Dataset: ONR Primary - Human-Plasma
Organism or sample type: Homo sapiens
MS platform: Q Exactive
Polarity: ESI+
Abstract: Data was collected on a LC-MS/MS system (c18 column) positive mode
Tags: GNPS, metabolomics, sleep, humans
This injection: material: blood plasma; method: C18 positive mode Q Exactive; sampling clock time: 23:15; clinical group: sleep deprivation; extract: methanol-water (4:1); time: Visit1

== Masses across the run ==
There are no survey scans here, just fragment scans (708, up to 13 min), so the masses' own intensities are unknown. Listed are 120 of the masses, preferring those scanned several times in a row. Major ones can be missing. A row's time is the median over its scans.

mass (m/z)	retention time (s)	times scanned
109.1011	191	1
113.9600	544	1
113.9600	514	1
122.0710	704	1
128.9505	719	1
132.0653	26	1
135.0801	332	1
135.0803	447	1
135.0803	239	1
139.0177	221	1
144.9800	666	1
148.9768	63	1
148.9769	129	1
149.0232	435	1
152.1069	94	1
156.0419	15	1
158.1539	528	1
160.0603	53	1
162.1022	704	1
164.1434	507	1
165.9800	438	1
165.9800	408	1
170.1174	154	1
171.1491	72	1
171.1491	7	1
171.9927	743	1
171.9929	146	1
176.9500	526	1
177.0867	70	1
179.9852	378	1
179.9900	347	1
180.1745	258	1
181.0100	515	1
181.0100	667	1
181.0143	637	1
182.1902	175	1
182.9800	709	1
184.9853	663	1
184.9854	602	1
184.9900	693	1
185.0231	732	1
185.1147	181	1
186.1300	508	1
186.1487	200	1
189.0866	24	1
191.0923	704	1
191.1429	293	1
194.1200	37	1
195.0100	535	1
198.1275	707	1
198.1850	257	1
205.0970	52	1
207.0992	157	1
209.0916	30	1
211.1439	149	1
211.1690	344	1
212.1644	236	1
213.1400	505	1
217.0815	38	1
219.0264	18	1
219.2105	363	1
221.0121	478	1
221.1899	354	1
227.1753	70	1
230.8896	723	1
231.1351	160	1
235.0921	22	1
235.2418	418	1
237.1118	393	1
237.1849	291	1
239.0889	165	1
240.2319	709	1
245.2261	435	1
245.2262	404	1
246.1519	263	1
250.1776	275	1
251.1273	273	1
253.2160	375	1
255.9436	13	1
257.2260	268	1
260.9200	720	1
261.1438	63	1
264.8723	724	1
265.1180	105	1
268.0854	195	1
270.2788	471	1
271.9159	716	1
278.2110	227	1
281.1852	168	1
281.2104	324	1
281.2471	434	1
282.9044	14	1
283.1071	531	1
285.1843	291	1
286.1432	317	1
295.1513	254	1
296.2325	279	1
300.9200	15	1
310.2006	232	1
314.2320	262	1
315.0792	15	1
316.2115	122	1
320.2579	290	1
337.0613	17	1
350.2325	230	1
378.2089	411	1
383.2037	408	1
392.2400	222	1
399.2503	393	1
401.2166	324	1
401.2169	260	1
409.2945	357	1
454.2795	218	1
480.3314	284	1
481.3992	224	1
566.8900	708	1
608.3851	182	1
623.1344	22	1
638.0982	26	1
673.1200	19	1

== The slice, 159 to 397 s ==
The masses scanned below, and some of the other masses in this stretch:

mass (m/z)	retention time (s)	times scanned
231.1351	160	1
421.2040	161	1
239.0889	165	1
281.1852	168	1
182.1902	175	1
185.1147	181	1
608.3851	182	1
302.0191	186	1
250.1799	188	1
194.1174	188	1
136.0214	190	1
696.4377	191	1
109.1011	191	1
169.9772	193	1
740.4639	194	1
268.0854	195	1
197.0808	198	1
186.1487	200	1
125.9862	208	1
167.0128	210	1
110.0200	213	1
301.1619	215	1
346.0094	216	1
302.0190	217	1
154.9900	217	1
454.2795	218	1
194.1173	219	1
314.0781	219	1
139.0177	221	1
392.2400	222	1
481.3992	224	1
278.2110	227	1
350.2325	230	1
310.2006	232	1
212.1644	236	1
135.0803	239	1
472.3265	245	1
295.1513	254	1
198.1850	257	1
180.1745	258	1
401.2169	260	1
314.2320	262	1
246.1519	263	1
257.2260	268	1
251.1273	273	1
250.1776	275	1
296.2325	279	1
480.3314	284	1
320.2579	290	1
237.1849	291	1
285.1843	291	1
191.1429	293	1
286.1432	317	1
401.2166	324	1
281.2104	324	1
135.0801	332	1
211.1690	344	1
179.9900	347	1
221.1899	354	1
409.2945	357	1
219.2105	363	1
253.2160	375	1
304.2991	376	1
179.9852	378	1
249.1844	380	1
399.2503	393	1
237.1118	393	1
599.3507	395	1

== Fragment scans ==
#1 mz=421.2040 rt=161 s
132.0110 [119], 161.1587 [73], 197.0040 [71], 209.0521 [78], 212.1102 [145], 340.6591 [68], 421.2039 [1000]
Tentative composition C17H34NaO10+. Another ion of the same compound would help confirm this.

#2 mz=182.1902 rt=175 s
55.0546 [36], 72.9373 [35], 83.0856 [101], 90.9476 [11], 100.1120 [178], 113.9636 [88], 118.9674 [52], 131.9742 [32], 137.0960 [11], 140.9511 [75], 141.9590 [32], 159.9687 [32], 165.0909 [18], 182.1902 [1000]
Composition C12H24N+; not identified further.

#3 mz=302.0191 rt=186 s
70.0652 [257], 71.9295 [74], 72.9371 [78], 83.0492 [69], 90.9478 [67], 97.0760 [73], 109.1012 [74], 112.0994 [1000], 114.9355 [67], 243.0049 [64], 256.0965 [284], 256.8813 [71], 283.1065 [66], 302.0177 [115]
By mass alone: 97.0760 C5H9N2+, 83.0492 C5H7O+, 70.0652 C4H8N+. Commonly read as 70.0652 (proline immonium), though other structures fit.

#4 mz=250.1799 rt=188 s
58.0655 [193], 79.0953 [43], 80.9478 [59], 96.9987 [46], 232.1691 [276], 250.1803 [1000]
[M+H]+ of C15H23NO2; best candidate, uncertain: N,O-Desmethyltramadol, CN(C)CC1CCCCC1(O)c1cccc(O)c1.
Peak assignments: 58.0655: C3H8N+; 232.1691: C15H22NO+; 250.1803: C15H24NO2+ (precursor)
Candidates for C15H23NO2 [M+H]+, with the chance of each: 0.68 N,O-Desmethyltramadol, CN(C)CC1CCCCC1(O)c1cccc(O)c1; 0.04 2-[2-[(dimethylamino)methyl]-1-hydroxycyclohexyl]phenol, CN(C)CC1CCCCC1(O)c1ccccc1O; 0.28 other

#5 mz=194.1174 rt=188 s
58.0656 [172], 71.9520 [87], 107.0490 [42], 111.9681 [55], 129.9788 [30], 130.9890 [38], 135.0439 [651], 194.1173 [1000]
Likely formula C11H16NO2 ([M]+, ion C11H16NO2+).
Peak assignments: 58.0656: C3H8N+; 107.0490: C7H7O+; 135.0439: C8H7O2+; 194.1173: C11H16NO2+ (precursor)
Candidates for C11H16NO2 [M]+, with the chance of each: 0.48 (4-carboxyphenyl)methyl-trimethylazanium, C[N+](C)(C)Cc1ccc(C(=O)O)cc1; 0.03 (3-carboxyphenyl)methyl-trimethylazanium, C[N+](C)(C)Cc1cccc(C(=O)O)c1; 0.49 other

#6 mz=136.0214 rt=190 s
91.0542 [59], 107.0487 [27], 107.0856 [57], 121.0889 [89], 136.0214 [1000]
Tentative composition C7H6NS+.

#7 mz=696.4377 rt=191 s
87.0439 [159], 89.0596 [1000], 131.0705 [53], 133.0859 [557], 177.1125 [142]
Likely HO-PEG15-OH, OCCOCCOCCOCCOCCOCCOCCOCCOCCOCCOCCOCCOCCOCCOCCO (C30H62O16, [M+NH4]+). Likely class: Organooxygen compounds.
Peak assignments: 87.0439: C4H7O2+; 89.0596: C4H9O2+ from *CCOCCO; 131.0705: C6H11O3+; 133.0859: C6H13O3+ from *CCOCCOCCO; 177.1125: C8H17O4+ from *CCOCCOCCOCCO
Candidates for C30H62O16 [M+NH4]+, with the chance of each: 0.89 HO-PEG15-OH, OCCOCCOCCOCCOCCOCCOCCOCCOCCOCCOCCOCCOCCOCCOCCO; 0.11 other

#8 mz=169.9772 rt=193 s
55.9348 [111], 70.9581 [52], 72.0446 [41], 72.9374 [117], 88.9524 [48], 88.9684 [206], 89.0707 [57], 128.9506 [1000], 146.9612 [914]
Likely inorganic or metal-containing ion.

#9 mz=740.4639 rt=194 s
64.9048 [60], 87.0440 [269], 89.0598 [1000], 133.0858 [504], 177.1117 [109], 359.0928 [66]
Likely HO-PEG16-OH, OCCOCCOCCOCCOCCOCCOCCOCCOCCOCCOCCOCCOCCOCCOCCOCCO (C32H66O17, [M+NH4]+). Likely class: Organooxygen compounds.
Peak assignments: 87.0440: C4H7O2+; 89.0598: C4H9O2+ from *CCOCCO; 133.0858: C6H13O3+ from *CCOCCOCCO; 177.1117: C8H17O4+ from *CCOCCOCCOCCO
Candidates for C32H66O17 [M+NH4]+, with the chance of each: 0.83 HO-PEG16-OH, OCCOCCOCCOCCOCCOCCOCCOCCOCCOCCOCCOCCOCCOCCOCCOCCO; 0.17 other

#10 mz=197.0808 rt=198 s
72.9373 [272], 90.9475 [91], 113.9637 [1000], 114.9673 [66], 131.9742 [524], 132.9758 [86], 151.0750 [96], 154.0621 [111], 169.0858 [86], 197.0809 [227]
Likely formula C10H12O4 ([M+H]+, ion C10H13O4+). Some main peaks are unassigned, so the spectrum may be mixed.

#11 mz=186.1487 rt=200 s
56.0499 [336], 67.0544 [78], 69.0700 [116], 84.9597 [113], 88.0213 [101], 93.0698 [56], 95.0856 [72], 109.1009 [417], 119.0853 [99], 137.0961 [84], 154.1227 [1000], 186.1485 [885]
[M+H]+ of C10H19NO2; best candidate, uncertain: methyl 2-[1-(aminomethyl)cyclohexyl]acetate, COC(=O)CC1(CN)CCCCC1.
Peak assignments: 56.0499: C3H6N+; 67.0544: C5H7+; 69.0700: C5H9+; 93.0698: C7H9+; 95.0856: C7H11+; 109.1009: C8H13+; 119.0853: C9H11+; 137.0961: C9H13O+; 154.1227: C9H16NO+; 186.1485: C10H20NO2+ (precursor)
Candidates for C10H19NO2 [M+H]+, with the chance of each: 0.50 methyl 2-[1-(aminomethyl)cyclohexyl]acetate, COC(=O)CC1(CN)CCCCC1; 0.50 other

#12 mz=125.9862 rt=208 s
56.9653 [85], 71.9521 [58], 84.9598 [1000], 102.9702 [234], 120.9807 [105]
Likely calcium adduct ion: CaC3H4NO2+.

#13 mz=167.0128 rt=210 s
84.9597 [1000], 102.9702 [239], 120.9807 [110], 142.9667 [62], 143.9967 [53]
Likely inorganic or metal-containing ion.

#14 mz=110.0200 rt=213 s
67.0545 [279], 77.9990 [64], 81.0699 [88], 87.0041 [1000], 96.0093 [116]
Likely inorganic or metal-containing ion. A better scan would help confirm this.

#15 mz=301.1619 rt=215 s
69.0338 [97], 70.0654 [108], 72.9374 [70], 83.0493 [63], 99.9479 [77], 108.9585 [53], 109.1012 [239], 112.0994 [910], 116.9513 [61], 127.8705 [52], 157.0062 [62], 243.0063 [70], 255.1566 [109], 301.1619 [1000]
Mass differences fit CH2O2 to 255.1566. By mass alone: 109.1012 C8H13+, 83.0493 C5H7O+, 70.0654 C4H8N+, 69.0338 C4H5O+.

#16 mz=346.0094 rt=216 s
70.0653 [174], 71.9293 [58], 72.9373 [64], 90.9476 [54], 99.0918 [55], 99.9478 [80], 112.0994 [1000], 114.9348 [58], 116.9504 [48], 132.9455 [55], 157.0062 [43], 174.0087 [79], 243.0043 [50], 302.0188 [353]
Mass differences fit CO2 to 302.0188. By mass alone: 99.0918 C5H11N2+, 70.0653 C4H8N+. Commonly read as 70.0653 (proline immonium), though other structures fit.

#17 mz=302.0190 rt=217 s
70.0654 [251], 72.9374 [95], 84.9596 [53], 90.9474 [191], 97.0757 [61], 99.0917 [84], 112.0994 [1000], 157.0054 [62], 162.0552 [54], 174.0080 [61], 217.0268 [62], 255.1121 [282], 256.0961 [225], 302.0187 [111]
By mass alone: 99.0917 C5H11N2+, 97.0757 C5H9N2+, 70.0654 C4H8N+. Commonly read as 70.0654 (proline immonium), though other structures fit.

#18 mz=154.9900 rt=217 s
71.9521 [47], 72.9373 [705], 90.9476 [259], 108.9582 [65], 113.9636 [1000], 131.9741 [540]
Likely inorganic or metal-containing ion.

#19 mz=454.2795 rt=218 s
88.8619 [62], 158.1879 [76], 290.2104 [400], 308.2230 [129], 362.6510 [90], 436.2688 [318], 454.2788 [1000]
Likely formula C24H39NO7 ([M+H]+, ion C24H40NO7+).
Peak assignments: 290.2104: C18H28NO2+; 436.2688: C24H38NO6+; 454.2788: C24H40NO7+ (precursor)

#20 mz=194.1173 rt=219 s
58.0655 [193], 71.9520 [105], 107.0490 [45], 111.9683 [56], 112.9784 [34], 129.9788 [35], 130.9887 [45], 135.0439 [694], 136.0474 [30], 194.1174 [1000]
Likely formula C11H16NO2 ([M]+, ion C11H16NO2+).
Peak assignments: 58.0655: C3H8N+; 107.0490: C7H7O+; 135.0439: C8H7O2+; 194.1174: C11H16NO2+ (precursor)
Candidates for C11H16NO2 [M]+, with the chance of each: 0.48 (4-carboxyphenyl)methyl-trimethylazanium, C[N+](C)(C)Cc1ccc(C(=O)O)cc1; 0.03 (3-carboxyphenyl)methyl-trimethylazanium, C[N+](C)(C)Cc1cccc(C(=O)O)c1; 0.49 other

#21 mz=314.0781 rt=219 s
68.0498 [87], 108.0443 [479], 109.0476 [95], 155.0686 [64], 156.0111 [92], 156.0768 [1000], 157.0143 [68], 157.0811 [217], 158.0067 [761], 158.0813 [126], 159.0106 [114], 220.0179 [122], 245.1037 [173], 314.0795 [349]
By mass alone: 158.0813 C7H12NO3+, 156.0768 C6H10N3O2+, 108.0443 C6H6NO+, 68.0498 C4H6N+.

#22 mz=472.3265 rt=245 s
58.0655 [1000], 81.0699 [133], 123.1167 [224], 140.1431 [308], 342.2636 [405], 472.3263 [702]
Formula candidates: C25H46NO7+ 0.88. Assuming C25H46NO7+: peaks explained: 342.2636 C19H36NO4+, 140.1431 C9H18N+, 123.1167 C9H15+, 81.0699 C6H9+, 58.0655 C3H8N+.

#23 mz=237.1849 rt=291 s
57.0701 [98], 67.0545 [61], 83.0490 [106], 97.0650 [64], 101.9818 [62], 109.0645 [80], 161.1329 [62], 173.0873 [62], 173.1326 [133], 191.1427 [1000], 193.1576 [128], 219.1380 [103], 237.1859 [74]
Likely formula C15H24O2 ([M+H]+, ion C15H25O2+).
Peak assignments: 57.0701: C4H9+; 67.0545: C5H7+; 83.0490: C5H7O+; 97.0650: C6H9O+; 109.0645: C7H9O+; 161.1329: C12H17+; 173.1326: C13H17+; 191.1427: C13H19O+; 193.1576: C13H21O+; 237.1859: C15H25O2+ (precursor)
Candidates for C15H24O2 [M+H]+, with the chance of each: 0.39 Geranyl tiglate, CC=C(C)C(=O)OCC=C(C)CCC=C(C)C; 0.05 3,7-dimethylocta-2,4,6-trienyl 3-methylbutanoate, CC(C)=CC=CC(C)=CCOC(=O)CC(C)C; 0.03 [(2E,4E)-deca-2,4-dienyl] (E)-2-methylbut-2-enoate, CC=C(C)C(=O)OCC=CC=CCCCCC; 0.53 other

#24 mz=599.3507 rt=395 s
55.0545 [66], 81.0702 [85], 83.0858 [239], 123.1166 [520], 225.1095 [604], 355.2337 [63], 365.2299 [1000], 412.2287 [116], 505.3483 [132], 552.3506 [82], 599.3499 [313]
By mass alone: 123.1166 C9H15+, 83.0858 C6H11+, 81.0702 C6H9+, 55.0545 C4H7+. Formula candidates: C28H52N2NaO10+ 0.08.

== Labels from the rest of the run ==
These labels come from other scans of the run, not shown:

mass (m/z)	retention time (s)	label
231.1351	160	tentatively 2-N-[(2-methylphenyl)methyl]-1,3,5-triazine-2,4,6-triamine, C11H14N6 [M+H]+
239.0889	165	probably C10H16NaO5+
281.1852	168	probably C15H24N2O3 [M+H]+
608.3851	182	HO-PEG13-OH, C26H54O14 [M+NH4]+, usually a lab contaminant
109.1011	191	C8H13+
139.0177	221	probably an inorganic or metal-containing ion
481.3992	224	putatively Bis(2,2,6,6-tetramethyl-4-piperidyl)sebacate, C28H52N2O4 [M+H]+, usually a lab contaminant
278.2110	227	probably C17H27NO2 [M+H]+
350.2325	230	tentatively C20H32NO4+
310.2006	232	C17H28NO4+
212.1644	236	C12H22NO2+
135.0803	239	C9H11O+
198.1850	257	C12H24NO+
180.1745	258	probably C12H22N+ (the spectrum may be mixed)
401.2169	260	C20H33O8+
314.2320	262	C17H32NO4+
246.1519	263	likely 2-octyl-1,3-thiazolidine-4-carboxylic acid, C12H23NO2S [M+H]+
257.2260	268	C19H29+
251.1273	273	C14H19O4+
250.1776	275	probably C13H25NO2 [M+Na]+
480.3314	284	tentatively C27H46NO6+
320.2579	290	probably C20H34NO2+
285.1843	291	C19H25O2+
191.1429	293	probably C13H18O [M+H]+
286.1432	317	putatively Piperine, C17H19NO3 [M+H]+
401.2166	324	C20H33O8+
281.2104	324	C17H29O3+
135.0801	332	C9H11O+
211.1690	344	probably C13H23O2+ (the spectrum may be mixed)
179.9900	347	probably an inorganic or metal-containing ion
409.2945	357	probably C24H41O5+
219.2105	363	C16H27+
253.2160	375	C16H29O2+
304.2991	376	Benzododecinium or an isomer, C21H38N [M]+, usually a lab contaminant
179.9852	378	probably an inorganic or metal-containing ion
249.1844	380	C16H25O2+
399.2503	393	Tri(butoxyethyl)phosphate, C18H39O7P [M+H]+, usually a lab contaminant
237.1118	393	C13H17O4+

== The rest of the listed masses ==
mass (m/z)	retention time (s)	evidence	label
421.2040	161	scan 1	tentatively C17H34NaO10+
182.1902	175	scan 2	probably C12H24N+
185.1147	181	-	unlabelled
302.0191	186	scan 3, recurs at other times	unlabelled (perhaps background, or a peak's tail)
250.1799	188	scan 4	tentatively N,O-Desmethyltramadol, C15H23NO2 [M+H]+
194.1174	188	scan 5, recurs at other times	probably C11H16NO2 [M]+ (perhaps background, or a peak's tail)
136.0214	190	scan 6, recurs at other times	tentatively C7H6NS+ (perhaps background, or a peak's tail)
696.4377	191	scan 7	likely HO-PEG15-OH, C30H62O16 [M+NH4]+, usually a lab contaminant
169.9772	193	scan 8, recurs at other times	probably an inorganic or metal-containing ion (perhaps background, or a peak's tail)
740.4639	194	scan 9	likely HO-PEG16-OH, C32H66O17 [M+NH4]+, usually a lab contaminant
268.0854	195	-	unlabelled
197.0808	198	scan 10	probably C10H12O4 [M+H]+ (the spectrum may be mixed)
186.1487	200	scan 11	tentatively methyl 2-[1-(aminomethyl)cyclohexyl]acetate, C10H19NO2 [M+H]+
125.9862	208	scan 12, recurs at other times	probably a calcium adduct ion (perhaps background, or a peak's tail)
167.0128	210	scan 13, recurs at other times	probably an inorganic or metal-containing ion (perhaps background, or a peak's tail)
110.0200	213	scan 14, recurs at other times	probably an inorganic or metal-containing ion (perhaps background, or a peak's tail)
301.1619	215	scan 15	unlabelled
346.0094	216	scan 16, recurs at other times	unlabelled (perhaps background, or a peak's tail)
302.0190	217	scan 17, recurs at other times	unlabelled (perhaps background, or a peak's tail)
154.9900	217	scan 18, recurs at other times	probably an inorganic or metal-containing ion (perhaps background, or a peak's tail)
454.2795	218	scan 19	probably C24H39NO7 [M+H]+
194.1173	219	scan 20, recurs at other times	probably C11H16NO2 [M]+ (perhaps background, or a peak's tail)
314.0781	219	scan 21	unlabelled
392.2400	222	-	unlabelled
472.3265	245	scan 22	unlabelled
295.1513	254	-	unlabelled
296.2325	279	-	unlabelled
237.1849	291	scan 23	probably C15H24O2 [M+H]+
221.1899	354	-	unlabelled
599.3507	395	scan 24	unlabelled